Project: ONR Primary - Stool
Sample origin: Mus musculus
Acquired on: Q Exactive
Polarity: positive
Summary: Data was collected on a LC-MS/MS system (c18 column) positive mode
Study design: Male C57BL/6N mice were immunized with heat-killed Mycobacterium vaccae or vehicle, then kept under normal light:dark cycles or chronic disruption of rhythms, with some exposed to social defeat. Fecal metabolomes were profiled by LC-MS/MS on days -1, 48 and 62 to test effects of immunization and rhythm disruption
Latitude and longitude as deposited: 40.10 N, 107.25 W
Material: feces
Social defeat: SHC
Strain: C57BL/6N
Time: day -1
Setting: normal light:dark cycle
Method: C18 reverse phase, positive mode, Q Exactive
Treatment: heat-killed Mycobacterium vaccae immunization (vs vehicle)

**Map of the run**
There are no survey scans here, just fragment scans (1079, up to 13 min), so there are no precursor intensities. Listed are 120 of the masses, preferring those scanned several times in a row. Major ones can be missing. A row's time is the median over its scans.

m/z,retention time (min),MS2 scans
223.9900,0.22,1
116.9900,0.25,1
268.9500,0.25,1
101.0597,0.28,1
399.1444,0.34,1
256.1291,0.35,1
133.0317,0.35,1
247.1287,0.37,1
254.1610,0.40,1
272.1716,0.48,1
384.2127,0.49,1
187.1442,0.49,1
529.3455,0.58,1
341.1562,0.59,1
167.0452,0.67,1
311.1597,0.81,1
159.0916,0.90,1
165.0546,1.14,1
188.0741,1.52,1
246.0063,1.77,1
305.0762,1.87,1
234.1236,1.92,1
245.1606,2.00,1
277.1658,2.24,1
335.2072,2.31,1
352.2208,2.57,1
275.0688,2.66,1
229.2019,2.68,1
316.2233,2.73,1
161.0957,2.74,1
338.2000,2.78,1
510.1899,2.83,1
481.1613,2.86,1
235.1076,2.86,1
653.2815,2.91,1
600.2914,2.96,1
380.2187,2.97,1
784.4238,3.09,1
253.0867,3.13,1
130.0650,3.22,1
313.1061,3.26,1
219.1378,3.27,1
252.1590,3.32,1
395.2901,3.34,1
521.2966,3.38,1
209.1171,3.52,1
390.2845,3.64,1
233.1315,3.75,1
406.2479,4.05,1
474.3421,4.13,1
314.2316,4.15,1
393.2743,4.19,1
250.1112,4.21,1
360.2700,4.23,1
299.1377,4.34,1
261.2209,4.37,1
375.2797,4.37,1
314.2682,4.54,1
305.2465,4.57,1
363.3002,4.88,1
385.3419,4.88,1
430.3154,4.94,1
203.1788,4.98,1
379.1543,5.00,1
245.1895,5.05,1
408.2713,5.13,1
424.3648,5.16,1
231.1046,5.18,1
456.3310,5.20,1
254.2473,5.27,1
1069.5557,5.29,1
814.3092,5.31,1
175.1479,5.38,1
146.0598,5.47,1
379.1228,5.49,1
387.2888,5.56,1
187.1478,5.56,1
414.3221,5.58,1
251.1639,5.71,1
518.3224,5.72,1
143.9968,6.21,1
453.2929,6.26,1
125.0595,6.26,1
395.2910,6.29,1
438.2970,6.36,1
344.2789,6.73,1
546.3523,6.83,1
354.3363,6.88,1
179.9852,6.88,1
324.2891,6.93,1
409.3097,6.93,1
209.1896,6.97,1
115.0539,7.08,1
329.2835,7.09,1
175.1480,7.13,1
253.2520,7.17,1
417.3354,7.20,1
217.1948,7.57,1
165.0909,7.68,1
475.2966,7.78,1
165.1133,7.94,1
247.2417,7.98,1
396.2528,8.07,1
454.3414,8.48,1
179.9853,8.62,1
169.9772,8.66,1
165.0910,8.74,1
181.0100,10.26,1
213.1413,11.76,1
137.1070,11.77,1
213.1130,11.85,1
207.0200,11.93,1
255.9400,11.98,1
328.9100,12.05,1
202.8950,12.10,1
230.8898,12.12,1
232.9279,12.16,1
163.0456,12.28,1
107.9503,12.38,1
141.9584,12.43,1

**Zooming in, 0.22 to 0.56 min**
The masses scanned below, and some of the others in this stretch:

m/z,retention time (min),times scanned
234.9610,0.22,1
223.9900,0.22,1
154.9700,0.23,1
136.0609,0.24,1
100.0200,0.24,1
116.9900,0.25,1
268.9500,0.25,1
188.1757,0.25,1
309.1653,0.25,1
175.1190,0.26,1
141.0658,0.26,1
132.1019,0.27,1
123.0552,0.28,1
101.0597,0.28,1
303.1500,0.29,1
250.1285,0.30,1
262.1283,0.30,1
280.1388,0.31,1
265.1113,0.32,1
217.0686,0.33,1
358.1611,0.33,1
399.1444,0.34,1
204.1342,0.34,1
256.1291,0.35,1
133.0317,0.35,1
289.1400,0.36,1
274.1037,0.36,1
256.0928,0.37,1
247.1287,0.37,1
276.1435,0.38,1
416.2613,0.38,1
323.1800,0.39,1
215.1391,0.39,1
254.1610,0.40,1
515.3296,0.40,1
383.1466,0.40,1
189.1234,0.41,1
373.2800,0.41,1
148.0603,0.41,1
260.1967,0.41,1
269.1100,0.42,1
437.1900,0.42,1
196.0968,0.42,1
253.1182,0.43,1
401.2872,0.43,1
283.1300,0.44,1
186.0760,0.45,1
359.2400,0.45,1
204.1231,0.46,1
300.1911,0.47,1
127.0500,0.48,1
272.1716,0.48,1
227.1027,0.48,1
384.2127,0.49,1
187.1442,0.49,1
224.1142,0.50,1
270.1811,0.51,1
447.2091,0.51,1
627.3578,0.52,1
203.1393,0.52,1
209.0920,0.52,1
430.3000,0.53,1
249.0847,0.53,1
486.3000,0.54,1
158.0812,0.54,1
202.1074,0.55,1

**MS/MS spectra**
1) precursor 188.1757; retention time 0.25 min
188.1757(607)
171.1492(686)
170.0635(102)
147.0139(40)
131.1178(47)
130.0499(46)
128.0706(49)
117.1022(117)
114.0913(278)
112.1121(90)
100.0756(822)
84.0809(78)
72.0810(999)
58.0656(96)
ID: Best structure, with high confidence: N8-Acetylspermidine, CC(=O)NCCCCNCCCN (C9H21N3O, [M+H]+). Confidence 0.93.
Candidates for C9H21N3O [M+H]+, with the chance of each:
N8-Acetylspermidine, CC(=O)NCCCCNCCCN (93%)
none of these (7%)
Peak assignments:
188.1757 precursor
171.1492 C9H19N2O+ loss of NH3
131.1178 C6H15N2O+ (piece *NCCCCNC(C)=O)
117.1022 C5H13N2O+ loss of C4H9N
114.0913 C6H12NO+ (piece *CCCCNC(C)=O)
112.1121 C7H14N+ loss of C2H8N2O
100.0756 C5H10NO+ (piece *CCCNC(C)=O)
84.0809 C5H10N+
72.0810 C4H10N+
58.0656 C3H8N+

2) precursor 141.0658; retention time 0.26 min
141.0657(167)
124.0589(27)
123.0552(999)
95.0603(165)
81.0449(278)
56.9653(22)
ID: [M+H]+ of C6H8N2O2; best candidate, uncertain: imidazole propionate, O=C(O)CCc1c[nH]cn1. Confidence 0.53. Likely class: Azoles.
Candidates for C6H8N2O2 [M+H]+, with the chance of each:
imidazole propionate, O=C(O)CCc1c[nH]cn1 (53%)
2-(1,2-dihydropyrazin-2-yl)acetic acid, O=C(O)CC1C=NC=CN1 (5%)
none of these (42%)
Peak assignments:
141.0657 precursor
123.0552 C6H7N2O+ loss of H2O
95.0603 C5H7N2+ loss of CH2O2
81.0449 C4H5N2+ loss of C2H4O2

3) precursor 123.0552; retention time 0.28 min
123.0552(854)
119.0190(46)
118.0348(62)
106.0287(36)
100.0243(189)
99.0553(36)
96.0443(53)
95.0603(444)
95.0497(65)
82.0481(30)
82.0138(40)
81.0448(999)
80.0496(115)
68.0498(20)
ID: Comes out with scan 2, and the two masses fit one molecule, C6H8N2O2, as [M+H]+ there and [M+H-H2O]+ here. That would make the ion C6H7N2O+.
Peak assignments:
123.0552 precursor
96.0443 C5H6NO+ loss of HCN
95.0603 C5H7N2+ loss of CO
81.0448 C4H5N2+ loss of C2H2O
80.0496 C5H6N+ loss of HNCO

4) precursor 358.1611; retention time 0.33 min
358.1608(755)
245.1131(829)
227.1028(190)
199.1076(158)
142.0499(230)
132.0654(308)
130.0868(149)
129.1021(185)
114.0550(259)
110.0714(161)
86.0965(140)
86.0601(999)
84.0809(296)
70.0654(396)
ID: Likely formula C15H23N3O7 ([M+H]+, ion C15H24N3O7+). Confidence 0.98. Likely class: Carboxylic acids and derivatives.
Candidates for C15H23N3O7 [M+H]+, with the chance of each:
O=C(O)C1CC(O)CN1C(=O)C1CC(O)CN1C(=O)C1CC(O)CN1 (23%)
CCC(=O)NCC(=O)N1CC(O)CC1C(=O)N1CC(O)CC1C(=O)O (in silico) (4%)
none of these (73%)
Peak assignments:
358.1608 precursor
245.1131 C10H17N2O5+
227.1028 C10H15N2O4+
199.1076 C9H15N2O3+
142.0499 C6H8NO3+
132.0654 C5H10NO3+
130.0868 C6H12NO2+
129.1021 C6H13N2O+
114.0550 C5H8NO2+
110.0714 C5H8N3+
86.0965 C5H12N+
86.0601 C4H8NO+
84.0809 C5H10N+
70.0654 C4H8N+

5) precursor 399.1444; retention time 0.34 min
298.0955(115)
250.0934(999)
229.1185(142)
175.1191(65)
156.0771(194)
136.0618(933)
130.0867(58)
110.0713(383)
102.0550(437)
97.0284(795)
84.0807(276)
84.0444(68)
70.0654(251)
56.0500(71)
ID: S-adenosyl-L-methionine, C[S+](CCC(N)C(=O)O)CC1OC(n2cnc3c(N)ncnc32)C(O)C1O or a close isomer (C15H23N6O5S, [M]+). Confidence 0.90.
Peak assignments:
298.0955 C11H16N5O3S+
250.0934 C10H12N5O3+
229.1185 C10H17N2O4+
175.1191 C6H15N4O2+
156.0771 C6H10N3O2+
136.0618 C5H6N5+
130.0867 C6H12NO2+
110.0713 C5H8N3+
102.0550 C4H8NO2+
97.0284 C5H5O2+
84.0807 C5H10N+
84.0444 C4H6NO+
70.0654 C4H8N+
56.0500 C3H6N+

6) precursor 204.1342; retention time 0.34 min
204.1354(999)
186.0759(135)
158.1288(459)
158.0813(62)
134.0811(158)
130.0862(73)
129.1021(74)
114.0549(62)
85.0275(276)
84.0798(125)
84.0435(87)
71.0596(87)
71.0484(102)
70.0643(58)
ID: Likely formula C8H17N3O3 ([M+H]+, ion C8H18N3O3+). Confidence 0.94.
Candidates for C8H17N3O3 [M+H]+, with the chance of each:
CN=C(NC)NCCCC(O)C(=O)O (in silico) (19%)
none of these (81%)
Peak assignments:
204.1354 precursor
158.1288 C7H16N3O+ loss of CH2O2
158.0813 C7H12NO3+ loss of CH6N2
134.0811 C5H12NO3+ loss of C3H6N2
130.0862 C6H12NO2+ loss of C2H6N2O
129.1021 C6H13N2O+ loss of C2H5NO2
114.0549 C5H8NO2+ loss of C3H10N2O
85.0275 C4H5O2+
84.0798 C5H10N+
84.0435 C4H6NO+
71.0596 C3H7N2+
71.0484 C4H7O+
70.0643 C4H8N+

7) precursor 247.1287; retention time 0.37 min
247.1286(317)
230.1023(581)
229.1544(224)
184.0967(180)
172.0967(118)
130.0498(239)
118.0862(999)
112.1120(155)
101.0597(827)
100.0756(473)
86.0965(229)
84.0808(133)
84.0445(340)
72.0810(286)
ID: Likely formula C10H18N2O5 ([M+H]+, ion C10H19N2O5+). Confidence 0.97.
Candidates for C10H18N2O5 [M+H]+, with the chance of each:
2-(5-aminopentanoylamino)pentanedioic acid, NCCCCC(=O)NC(CCC(=O)O)C(=O)O (16%)
gamma-glutamylvaline, CC(C)C(NC(=O)CCC(N)C(=O)O)C(=O)O (8%)
none of these (76%)
Peak assignments:
247.1286 precursor
230.1023 C10H16NO5+ loss of NH3
184.0967 C9H14NO3+ loss of CH5NO2
172.0967 C8H14NO3+ loss of C2H5NO2
130.0498 C5H8NO3+
118.0862 C5H12NO2+
112.1120 C7H14N+
101.0597 C5H9O2+
100.0756 C5H10NO+
86.0965 C5H12N+
84.0808 C5H10N+
84.0445 C4H6NO+
72.0810 C4H10N+

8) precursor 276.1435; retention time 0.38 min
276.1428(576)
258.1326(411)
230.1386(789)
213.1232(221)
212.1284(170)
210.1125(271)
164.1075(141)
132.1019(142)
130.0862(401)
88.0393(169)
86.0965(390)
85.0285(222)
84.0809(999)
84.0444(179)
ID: Ion formula C12H22NO6+; adduct and structure open. Confidence 0.98.
Peak assignments:
276.1428 precursor
258.1326 C12H20NO5+ loss of H2O
230.1386 C11H20NO4+ loss of CH2O2
212.1284 C11H18NO3+ loss of CH2O2 + H2O
210.1125 C11H16NO3+
164.1075 C10H14NO+
132.1019 C6H14NO2+
130.0862 C6H12NO2+
88.0393 C3H6NO2+
86.0965 C5H12N+
85.0285 C4H5O2+
84.0809 C5H10N+
84.0444 C4H6NO+

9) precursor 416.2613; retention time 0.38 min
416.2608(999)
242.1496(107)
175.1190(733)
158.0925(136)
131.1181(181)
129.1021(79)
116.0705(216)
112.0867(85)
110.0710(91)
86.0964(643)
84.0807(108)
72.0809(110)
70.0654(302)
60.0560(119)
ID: Ion formula C17H34N7O5+; adduct and structure open. Confidence 0.99. Likely class: Polypeptides.
Peak assignments:
416.2608 precursor
242.1496 C11H20N3O3+
175.1190 C6H15N4O2+
158.0925 C6H12N3O2+
131.1181 C6H15N2O+
129.1021 C6H13N2O+
116.0705 C5H10NO2+
112.0867 C5H10N3+
110.0710 C5H8N3+
86.0964 C5H12N+
84.0807 C5H10N+
72.0809 C4H10N+
70.0654 C4H8N+

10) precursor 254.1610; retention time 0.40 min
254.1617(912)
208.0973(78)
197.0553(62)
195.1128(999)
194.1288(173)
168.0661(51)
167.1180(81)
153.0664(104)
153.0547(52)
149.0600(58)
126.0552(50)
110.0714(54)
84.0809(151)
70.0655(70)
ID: [M+H]+ of C11H19N5O2; a weak lead is Verpacamide A, NC(N)=NCCCC1NC(=O)C2CCCN2C1=O or something close to it. Confidence 0.53.
Peak assignments:
254.1617 precursor
195.1128 C10H15N2O2+ loss of CH5N3
194.1288 C10H16N3O+ loss of CH4N2O
167.1180 C9H15N2O+ loss of C2H5N3O
153.0664 C7H9N2O2+
126.0552 C6H8NO2+
110.0714 C5H8N3+
84.0809 C5H10N+
70.0655 C4H8N+

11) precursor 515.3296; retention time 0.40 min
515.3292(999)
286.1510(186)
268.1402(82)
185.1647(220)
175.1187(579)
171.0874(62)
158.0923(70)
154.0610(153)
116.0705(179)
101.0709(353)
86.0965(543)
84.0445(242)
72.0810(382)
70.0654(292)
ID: Likely formula C22H42N8O6 ([M+H]+, ion C22H43N8O6+). Confidence 0.98. Likely class: Polypeptides.
Peak assignments:
515.3292 precursor
286.1510 C11H20N5O4+
268.1402 C11H18N5O3+
185.1647 C10H21N2O+
175.1187 C6H15N4O2+
171.0874 C6H11N4O2+
158.0923 C6H12N3O2+
154.0610 C6H8N3O2+
116.0705 C5H10NO2+
101.0709 C4H9N2O+
86.0965 C5H12N+
84.0445 C4H6NO+
72.0810 C4H10N+
70.0654 C4H8N+

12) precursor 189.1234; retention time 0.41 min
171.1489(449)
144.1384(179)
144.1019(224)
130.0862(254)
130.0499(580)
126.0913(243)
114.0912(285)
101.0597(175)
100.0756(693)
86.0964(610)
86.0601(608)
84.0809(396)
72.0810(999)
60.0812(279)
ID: Likely formula C8H16N2O3 ([M+H]+, ion C8H17N2O3+). Confidence 0.85.
Candidates for C8H16N2O3 [M+H]+, with the chance of each:
N-alpha-acetyllysine, CC(=O)NC(CCCCN)C(=O)O (20%)
none of these (80%)
Peak assignments:
144.1019 C7H14NO2+ loss of CH3NO
130.0862 C6H12NO2+ loss of C2H5NO
130.0499 C5H8NO3+ loss of C3H9N
126.0913 C7H12NO+ loss of CH5NO2
114.0912 C6H12NO+ loss of C2H5NO2
101.0597 C5H9O2+ loss of C3H8N2O
100.0756 C5H10NO+ loss of C3H7NO2
86.0964 C5H12N+
86.0601 C4H8NO+
84.0809 C5H10N+
72.0810 C4H10N+
60.0812 C3H10N+

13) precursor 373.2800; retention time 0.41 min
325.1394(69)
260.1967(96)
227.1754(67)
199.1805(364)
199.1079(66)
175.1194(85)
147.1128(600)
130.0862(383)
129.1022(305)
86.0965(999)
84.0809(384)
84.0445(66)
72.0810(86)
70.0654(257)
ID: C18H36N4O4, seen as [M+H]+. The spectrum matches isoleucylisoleucyllysine, CCC(C)C(N)C(=O)NC(C(=O)NC(CCCCN)C(=O)O)C(C)CC (MSI level 2). Isomers are not excluded.
Peak assignments:
260.1967 C12H26N3O3+
227.1754 C12H23N2O2+
199.1805 C11H23N2O+
147.1128 C6H15N2O2+
130.0862 C6H12NO2+
129.1022 C6H13N2O+
86.0965 C5H12N+
84.0809 C5H10N+
84.0445 C4H6NO+
72.0810 C4H10N+
70.0654 C4H8N+

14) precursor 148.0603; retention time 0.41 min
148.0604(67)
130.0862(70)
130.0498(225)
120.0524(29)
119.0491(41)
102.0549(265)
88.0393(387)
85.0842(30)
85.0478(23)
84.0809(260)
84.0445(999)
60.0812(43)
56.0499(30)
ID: [M+H]+ of C5H9NO4. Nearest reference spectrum glutamic acid, NC(CCC(=O)O)C(=O)O; the fit is partial, so an isomer is as likely.
Peak assignments:
148.0604 precursor
130.0498 C5H8NO3+ loss of H2O
102.0549 C4H8NO2+ loss of CH2O2
84.0445 C4H6NO+ loss of CH2O2 + H2O
56.0499 C3H6N+ loss of C2H4O4

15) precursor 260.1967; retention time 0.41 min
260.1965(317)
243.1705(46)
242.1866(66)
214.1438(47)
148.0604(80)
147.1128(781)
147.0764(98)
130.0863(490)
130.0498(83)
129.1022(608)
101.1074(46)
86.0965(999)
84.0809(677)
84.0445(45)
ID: Likely formula C12H25N3O3 ([M+H]+, ion C12H26N3O3+). Confidence 0.97. Likely class: Carboxylic acids and derivatives.
Candidates for C12H25N3O3 [M+H]+, with the chance of each:
leucyllysine, CC(C)CC(N)C(=O)NC(CCCCN)C(=O)O (13%)
isoleucyl-lysine, CCC(C)C(N)C(=O)NC(CCCCN)C(=O)O (4%)
none of these (83%)
Peak assignments:
260.1965 precursor
243.1705 C12H23N2O3+ loss of NH3
242.1866 C12H24N3O2+ loss of H2O
214.1438 C11H20NO3+ loss of CH6N2
147.1128 C6H15N2O2+
147.0764 C5H11N2O3+
130.0863 C6H12NO2+
130.0498 C5H8NO3+
129.1022 C6H13N2O+
101.1074 C5H13N2+
86.0965 C5H12N+
84.0809 C5H10N+
84.0445 C4H6NO+

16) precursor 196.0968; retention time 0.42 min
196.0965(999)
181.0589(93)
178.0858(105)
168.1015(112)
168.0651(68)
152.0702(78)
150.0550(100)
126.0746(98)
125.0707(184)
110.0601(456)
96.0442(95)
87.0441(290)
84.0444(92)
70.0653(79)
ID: Ion formula C10H14NO3+; adduct and structure open. Confidence 0.99.
Peak assignments:
196.0965 precursor
178.0858 C10H12NO2+ loss of H2O
168.1015 C9H14NO2+ loss of CO
168.0651 C8H10NO3+ loss of C2H4
152.0702 C8H10NO2+ loss of C2H4O
150.0550 C8H8NO2+ loss of C2H6O
110.0601 C6H8NO+ loss of C4H6O2
96.0442 C5H6NO+
87.0441 C4H7O2+
84.0444 C4H6NO+
70.0653 C4H8N+

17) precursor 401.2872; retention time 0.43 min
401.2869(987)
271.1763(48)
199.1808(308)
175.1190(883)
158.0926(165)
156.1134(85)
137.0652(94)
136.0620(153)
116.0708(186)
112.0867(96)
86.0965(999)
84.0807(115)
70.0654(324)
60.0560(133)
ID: Level 2: leucylisoleucylarginine | C18H36N6O4 | [M+H]+ | C(C)(C)CC(N)C(=O)NC(C(=O)NC(CCCN=C(N)N)C(=O)O)C(C)CC Ambiguous: leucylleucylarginine (CC(C)CC(N)C(=O)NC(CC(C)C)C(=O)NC(CCCN=C(N)N)C(=O)O) fits too.
Peak assignments:
401.2869 precursor
271.1763 C12H23N4O3+
199.1808 C11H23N2O+
175.1190 C6H15N4O2+
158.0926 C6H12N3O2+
156.1134 C7H14N3O+
136.0620 C5H6N5+
116.0708 C5H10NO2+
112.0867 C5H10N3+
86.0965 C5H12N+
84.0807 C5H10N+
70.0654 C4H8N+

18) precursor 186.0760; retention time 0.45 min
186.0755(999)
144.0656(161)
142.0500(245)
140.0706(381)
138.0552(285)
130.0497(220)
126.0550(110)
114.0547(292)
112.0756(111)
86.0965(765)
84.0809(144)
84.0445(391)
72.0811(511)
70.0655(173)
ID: Ion formula C8H12NO4+; adduct and structure open. Confidence 0.96.
Peak assignments:
186.0755 precursor
144.0656 C6H10NO3+ loss of C2H2O
142.0500 C6H8NO3+ loss of C2H4O
140.0706 C7H10NO2+ loss of CH2O2
138.0552 C7H8NO2+ loss of CH4O2
130.0497 C5H8NO3+ loss of C3H4O
126.0550 C6H8NO2+ loss of C2H4O2
114.0547 C5H8NO2+ loss of C3H4O2
112.0756 C6H10NO+ loss of C2H2O3
86.0965 C5H12N+ loss of C3O4
84.0809 C5H10N+
84.0445 C4H6NO+
72.0811 C4H10N+
70.0655 C4H8N+

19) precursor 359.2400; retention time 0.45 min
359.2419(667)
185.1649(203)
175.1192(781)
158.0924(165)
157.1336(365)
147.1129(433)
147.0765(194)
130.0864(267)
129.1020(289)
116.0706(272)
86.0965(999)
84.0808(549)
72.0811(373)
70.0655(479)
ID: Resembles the [M+H]+ spectrum of leucylisoleucylarginine (CCC(C)C(NC(=O)C(N)CC(C)C)C(=O)NC(CCCN=C(N)N)C(=O)O, m/z 401.2871); the precursor differs by -C3H6. (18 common, 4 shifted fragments) Ion C15H31N6O4+, neutral C15H30N6O4. The formula is firmer than the structure.
Peak assignments:
359.2419 precursor
175.1192 C6H15N4O2+
158.0924 C6H12N3O2+
157.1336 C8H17N2O+
147.1129 C6H15N2O2+
130.0864 C6H12NO2+
129.1020 C6H13N2O+
116.0706 C5H10NO2+
86.0965 C5H12N+
84.0808 C5H10N+
72.0811 C4H10N+
70.0655 C4H8N+

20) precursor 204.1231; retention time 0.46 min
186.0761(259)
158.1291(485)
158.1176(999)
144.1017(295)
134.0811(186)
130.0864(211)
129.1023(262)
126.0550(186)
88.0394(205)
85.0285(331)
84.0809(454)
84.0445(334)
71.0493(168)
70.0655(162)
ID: Ion formula C9H18NO4+; adduct and structure open. Confidence 0.98.
Peak assignments:
158.1176 C8H16NO2+ loss of CH2O2
144.1017 C7H14NO2+ loss of C2H4O2
134.0811 C5H12NO3+ loss of C4H6O
130.0864 C6H12NO2+ loss of C3H6O2
126.0550 C6H8NO2+
88.0394 C3H6NO2+
85.0285 C4H5O2+
84.0809 C5H10N+
84.0445 C4H6NO+
71.0493 C4H7O+
70.0655 C4H8N+

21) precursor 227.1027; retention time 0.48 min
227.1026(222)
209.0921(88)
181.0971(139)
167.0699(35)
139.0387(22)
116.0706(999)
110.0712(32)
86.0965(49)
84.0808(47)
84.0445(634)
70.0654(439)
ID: [M+H]+, C10H14N2O4, C1CC(=O)NC1C(=O)N1CCCC1C(=O)O, PyroGlu-Pro [level 2].
Peak assignments:
227.1026 precursor
209.0921 C10H13N2O3+ loss of H2O
181.0971 C9H13N2O2+ loss of CH2O2
167.0699 C9H11O3+ loss of CH4N2O
139.0387 C7H7O3+ loss of C3H8N2O
116.0706 C5H10NO2+
86.0965 C5H12N+
84.0808 C5H10N+
84.0445 C4H6NO+ (piece *C1CCC(=O)N1)
70.0654 C4H8N+ pyrrolinium (proline/pyrrolidine immonium)

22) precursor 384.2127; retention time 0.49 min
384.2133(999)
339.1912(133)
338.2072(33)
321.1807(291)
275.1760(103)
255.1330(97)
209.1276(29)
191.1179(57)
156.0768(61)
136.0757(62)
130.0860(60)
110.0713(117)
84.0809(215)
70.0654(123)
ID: Likely formula C18H29N3O6 ([M+H]+, ion C18H30N3O6+). Confidence 0.95.
Peak assignments:
384.2133 precursor
339.1912 C17H27N2O5+ loss of CH3NO
338.2072 C17H28N3O4+ loss of CH2O2
321.1807 C17H25N2O4+ loss of CH5NO2
275.1760 C16H23N2O2+
255.1330 C12H19N2O4+
209.1276 C11H17N2O2+
191.1179 C11H15N2O+
156.0768 C6H10N3O2+
136.0757 C8H10NO+
130.0860 C6H12NO2+
110.0713 C5H8N3+
84.0809 C5H10N+
70.0654 C4H8N+

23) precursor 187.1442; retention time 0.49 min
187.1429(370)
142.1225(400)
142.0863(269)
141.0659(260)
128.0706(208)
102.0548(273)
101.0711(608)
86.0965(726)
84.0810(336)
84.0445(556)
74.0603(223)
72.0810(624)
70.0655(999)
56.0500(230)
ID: Tentative composition C9H19N2O2+. Confidence 0.78.
Peak assignments:
187.1429 precursor
142.1225 C8H16NO+ loss of CH3NO
142.0863 C7H12NO2+ loss of C2H7N
128.0706 C6H10NO2+ loss of C3H9N
102.0548 C4H8NO2+ loss of C5H11N
101.0711 C4H9N2O+ loss of C5H10O
86.0965 C5H12N+
84.0810 C5H10N+
84.0445 C4H6NO+
74.0603 C3H8NO+
72.0810 C4H10N+
70.0655 C4H8N+
56.0500 C3H6N+

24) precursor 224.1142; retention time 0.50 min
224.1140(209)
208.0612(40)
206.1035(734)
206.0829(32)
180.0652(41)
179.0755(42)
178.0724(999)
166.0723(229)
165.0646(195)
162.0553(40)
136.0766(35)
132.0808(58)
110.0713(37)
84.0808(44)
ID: Likely formula C9H13N5O2 ([M+H]+, ion C9H14N5O2+). Confidence 0.79.
Candidates for C9H13N5O2 [M+H]+, with the chance of each:
6-hydroxyethyl-7-methylpterin, CC(O)C1=Nc2c([nH]c(N)nc2=O)NC1C (15%)
none of these (85%)
Peak assignments:
224.1140 precursor
206.1035 C9H12N5O+ loss of H2O
178.0724 C7H8N5O+ loss of C2H6O
166.0723 C6H8N5O+ loss of C3H6O
165.0646 C6H7N5O+•
84.0808 C5H10N+

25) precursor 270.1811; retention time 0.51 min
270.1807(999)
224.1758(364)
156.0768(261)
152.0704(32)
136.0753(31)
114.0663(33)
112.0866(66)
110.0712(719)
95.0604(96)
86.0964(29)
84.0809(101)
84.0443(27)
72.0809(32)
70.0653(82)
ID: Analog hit: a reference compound | CCCCCCCCC(=O)NC(Cc1c[nH]cn1)C(=O)O | [M+H]+ | delta -26.0157 | -C2H2. (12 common, 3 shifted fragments) So [M+H]+ of C13H23N3O3. Most simply C2H2 fewer, position undetermined. The formula is firmer than the structure.
Peak assignments:
270.1807 precursor
224.1758 C12H22N3O+ loss of CH2O2
156.0768 C6H10N3O2+
136.0753 C8H10NO+
112.0866 C5H10N3+
110.0712 C5H8N3+
95.0604 C5H7N2+
86.0964 C5H12N+
84.0809 C5H10N+
84.0443 C4H6NO+
72.0809 C4H10N+
70.0653 C4H8N+

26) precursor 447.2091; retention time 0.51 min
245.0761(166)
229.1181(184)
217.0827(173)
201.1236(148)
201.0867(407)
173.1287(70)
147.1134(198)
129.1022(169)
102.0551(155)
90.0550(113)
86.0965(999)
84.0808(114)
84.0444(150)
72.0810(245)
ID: Likely formula C18H30N4O9 ([M+H]+, ion C18H31N4O9+). Confidence 0.97. Likely class: Polypeptides.
Candidates for C18H30N4O9 [M+H]+, with the chance of each:
CCC(C)C(N)C(=O)NC(CC(=O)O)C(=O)NC(CCC(=O)O)C(=O)NC(C)C(=O)O (in silico) (15%)
none of these (85%)
Peak assignments:
245.0761 C9H13N2O6+
229.1181 C10H17N2O4+
217.0827 C8H13N2O5+
201.1236 C9H17N2O3+
201.0867 C8H13N2O4+
173.1287 C8H17N2O2+
147.1134 C6H15N2O2+
129.1022 C6H13N2O+
102.0551 C4H8NO2+
90.0550 C3H8NO2+
86.0965 C5H12N+
84.0808 C5H10N+
84.0444 C4H6NO+
72.0810 C4H10N+

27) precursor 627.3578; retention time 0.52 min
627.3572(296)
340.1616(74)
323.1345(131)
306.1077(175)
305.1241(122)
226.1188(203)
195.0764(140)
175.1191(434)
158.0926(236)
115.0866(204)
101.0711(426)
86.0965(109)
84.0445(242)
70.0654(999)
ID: Likely formula C26H46N10O8 ([M+H]+, ion C26H47N10O8+). Confidence 0.98. Likely class: Polypeptides.
Peak assignments:
627.3572 precursor
323.1345 C14H19N4O5+
306.1077 C14H16N3O5+
226.1188 C10H16N3O3+
195.0764 C9H11N2O3+
175.1191 C6H15N4O2+
158.0926 C6H12N3O2+
115.0866 C5H11N2O+
101.0711 C4H9N2O+
86.0965 C5H12N+
84.0445 C4H6NO+
70.0654 C4H8N+

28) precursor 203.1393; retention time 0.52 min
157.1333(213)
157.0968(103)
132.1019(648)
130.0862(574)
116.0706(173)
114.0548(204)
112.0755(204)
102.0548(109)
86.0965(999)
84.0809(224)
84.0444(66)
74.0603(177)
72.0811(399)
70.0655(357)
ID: Likely formula C9H18N2O3 ([M+H]+, ion C9H19N2O3+). Confidence 0.91. Likely class: Carboxylic acids and derivatives.
Peak assignments:
157.1333 C8H17N2O+ loss of CH2O2
157.0968 C7H13N2O2+ loss of C2H6O
132.1019 C6H14NO2+ loss of C3H5NO
130.0862 C6H12NO2+ loss of C3H7NO
116.0706 C5H10NO2+ loss of C4H9NO
114.0548 C5H8NO2+ loss of C4H11NO
112.0755 C6H10NO+ loss of C3H9NO2
102.0548 C4H8NO2+
86.0965 C5H12N+
84.0809 C5H10N+
84.0444 C4H6NO+
74.0603 C3H8NO+
72.0811 C4H10N+
70.0655 C4H8N+

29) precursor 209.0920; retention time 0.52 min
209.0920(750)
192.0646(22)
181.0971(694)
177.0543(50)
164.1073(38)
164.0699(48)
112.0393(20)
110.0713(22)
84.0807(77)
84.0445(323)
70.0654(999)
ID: Comes out with scan 21, and together they fit one molecule, C10H14N2O4, as [M+H]+ there and [M+H-H2O]+ here. The ion is then C10H13N2O3+.
Candidates, with the chance of each:
1,7-diazatricyclo[7.3.0.03,7]dodecane-2,6,8-trione, O=C1C2CCC(=O)N2C(=O)C2CCCN12 as [M+H]+ (25%)
Cyclo(Pro-Glu), O=C(O)CCC1NC(=O)C2CCCN2C1=O as [M+H-H2O]+ (6%)
PyroGlu-Pro, O=C1CCC(C(=O)N2CCCC2C(=O)O)N1 as [M+H-H2O]+ (3%)
none of these (66%)
Peak assignments:
209.0920 precursor
181.0971 C9H13N2O2+ loss of CO
164.0699 C9H10NO2+ loss of CH3NO
84.0807 C5H10N+
84.0445 C4H6NO+
70.0654 C4H8N+

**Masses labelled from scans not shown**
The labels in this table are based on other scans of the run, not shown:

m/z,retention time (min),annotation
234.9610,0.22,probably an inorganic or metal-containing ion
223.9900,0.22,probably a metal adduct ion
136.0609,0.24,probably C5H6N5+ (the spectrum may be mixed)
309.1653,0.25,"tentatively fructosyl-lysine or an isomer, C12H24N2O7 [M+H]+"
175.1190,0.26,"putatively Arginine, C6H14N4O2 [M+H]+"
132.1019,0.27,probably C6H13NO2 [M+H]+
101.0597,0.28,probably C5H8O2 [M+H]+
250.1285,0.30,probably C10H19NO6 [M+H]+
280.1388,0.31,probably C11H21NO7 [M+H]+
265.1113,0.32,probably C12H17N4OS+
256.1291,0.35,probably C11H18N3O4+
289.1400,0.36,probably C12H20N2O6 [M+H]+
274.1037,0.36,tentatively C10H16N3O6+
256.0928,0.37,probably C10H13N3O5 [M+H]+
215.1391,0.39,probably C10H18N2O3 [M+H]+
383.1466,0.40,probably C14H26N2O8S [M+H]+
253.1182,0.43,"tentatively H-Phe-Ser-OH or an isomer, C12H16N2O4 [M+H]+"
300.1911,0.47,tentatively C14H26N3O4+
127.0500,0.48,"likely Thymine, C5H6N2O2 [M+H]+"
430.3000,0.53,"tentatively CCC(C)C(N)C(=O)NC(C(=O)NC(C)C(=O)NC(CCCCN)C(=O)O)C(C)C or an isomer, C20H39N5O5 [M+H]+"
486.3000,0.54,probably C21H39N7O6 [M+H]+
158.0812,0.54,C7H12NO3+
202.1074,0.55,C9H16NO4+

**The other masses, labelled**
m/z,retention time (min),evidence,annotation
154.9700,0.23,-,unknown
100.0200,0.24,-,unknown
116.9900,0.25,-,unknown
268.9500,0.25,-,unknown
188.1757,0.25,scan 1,"N8-Acetylspermidine, C9H21N3O [M+H]+"
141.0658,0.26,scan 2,"tentatively imidazole propionate, C6H8N2O2 [M+H]+"
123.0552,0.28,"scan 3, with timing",probably [M+H-H2O]+ of the molecule that gives 141.0658 (tentatively imidazole propionate)
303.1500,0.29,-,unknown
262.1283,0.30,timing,probably [M+H-H2O]+ of the molecule that gives 280.1388 (C11H21NO7)
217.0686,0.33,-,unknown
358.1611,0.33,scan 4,probably C15H23N3O7 [M+H]+
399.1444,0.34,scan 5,"S-adenosyl-L-methionine or an isomer, C15H23N6O5S [M]+"
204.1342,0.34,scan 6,probably C8H17N3O3 [M+H]+
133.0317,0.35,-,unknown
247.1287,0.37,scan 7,probably C10H18N2O5 [M+H]+
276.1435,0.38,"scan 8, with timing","C12H22NO6+, though it may just be [M+Na]+ of the molecule that gives 254.1610 (tentatively Verpacamide A or an isomer)"
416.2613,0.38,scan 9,C17H34N7O5+
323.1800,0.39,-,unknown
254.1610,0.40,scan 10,"tentatively Verpacamide A or an isomer, C11H19N5O2 [M+H]+"
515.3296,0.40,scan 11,probably C22H42N8O6 [M+H]+
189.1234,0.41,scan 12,probably C8H16N2O3 [M+H]+
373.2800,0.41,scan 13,"putatively isoleucylisoleucyllysine or an isomer, C18H36N4O4 [M+H]+"
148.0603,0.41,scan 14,"tentatively glutamic acid or an isomer, C5H9NO4 [M+H]+"
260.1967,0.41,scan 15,probably C12H25N3O3 [M+H]+
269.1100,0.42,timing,probably [M+Na]+ of the molecule that gives 247.1287 (C10H18N2O5)
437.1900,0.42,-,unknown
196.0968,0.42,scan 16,C10H14NO3+
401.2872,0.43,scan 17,"putatively leucylisoleucylarginine or an isomer, C18H36N6O4 [M+H]+"
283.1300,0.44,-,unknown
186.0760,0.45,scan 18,C8H12NO4+
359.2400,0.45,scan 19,probably C15H30N6O4 [M+H]+
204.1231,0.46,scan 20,C9H18NO4+
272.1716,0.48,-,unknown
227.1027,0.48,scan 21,"putatively PyroGlu-Pro, C10H14N2O4 [M+H]+"
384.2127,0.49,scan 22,probably C18H29N3O6 [M+H]+
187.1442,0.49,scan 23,tentatively C9H19N2O2+
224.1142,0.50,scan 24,probably C9H13N5O2 [M+H]+
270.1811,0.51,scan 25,probably C13H23N3O3 [M+H]+
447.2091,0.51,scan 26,probably C18H30N4O9 [M+H]+
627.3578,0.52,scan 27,probably C26H46N10O8 [M+H]+
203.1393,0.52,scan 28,probably C9H18N2O3 [M+H]+
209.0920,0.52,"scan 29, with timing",probably [M+H-H2O]+ of the molecule that gives 227.1027 (putatively PyroGlu-Pro)
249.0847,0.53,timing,probably [M+Na]+ of the molecule that gives 227.1027 (putatively PyroGlu-Pro)

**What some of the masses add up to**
- At 0.26 min, 2 masses probably come from one molecule, tentatively imidazole propionate (C6H8N2O2): 141.0658 [M+H]+ and 123.0552 [M+H-H2O]+.
- At 0.31 min, 2 masses probably come from one molecule, C11H21NO7: 280.1388 [M+H]+ and 262.1283 [M+H-H2O]+.
- At 0.37 min, 2 masses probably come from one molecule, C10H18N2O5: 247.1287 [M+H]+ and 269.1100 [M+Na]+.
- At 0.48 min, 3 masses probably come from one molecule, putatively PyroGlu-Pro (C10H14N2O4): 227.1027 [M+H]+, 249.0847 [M+Na]+ and 209.0920 [M+H-H2O]+.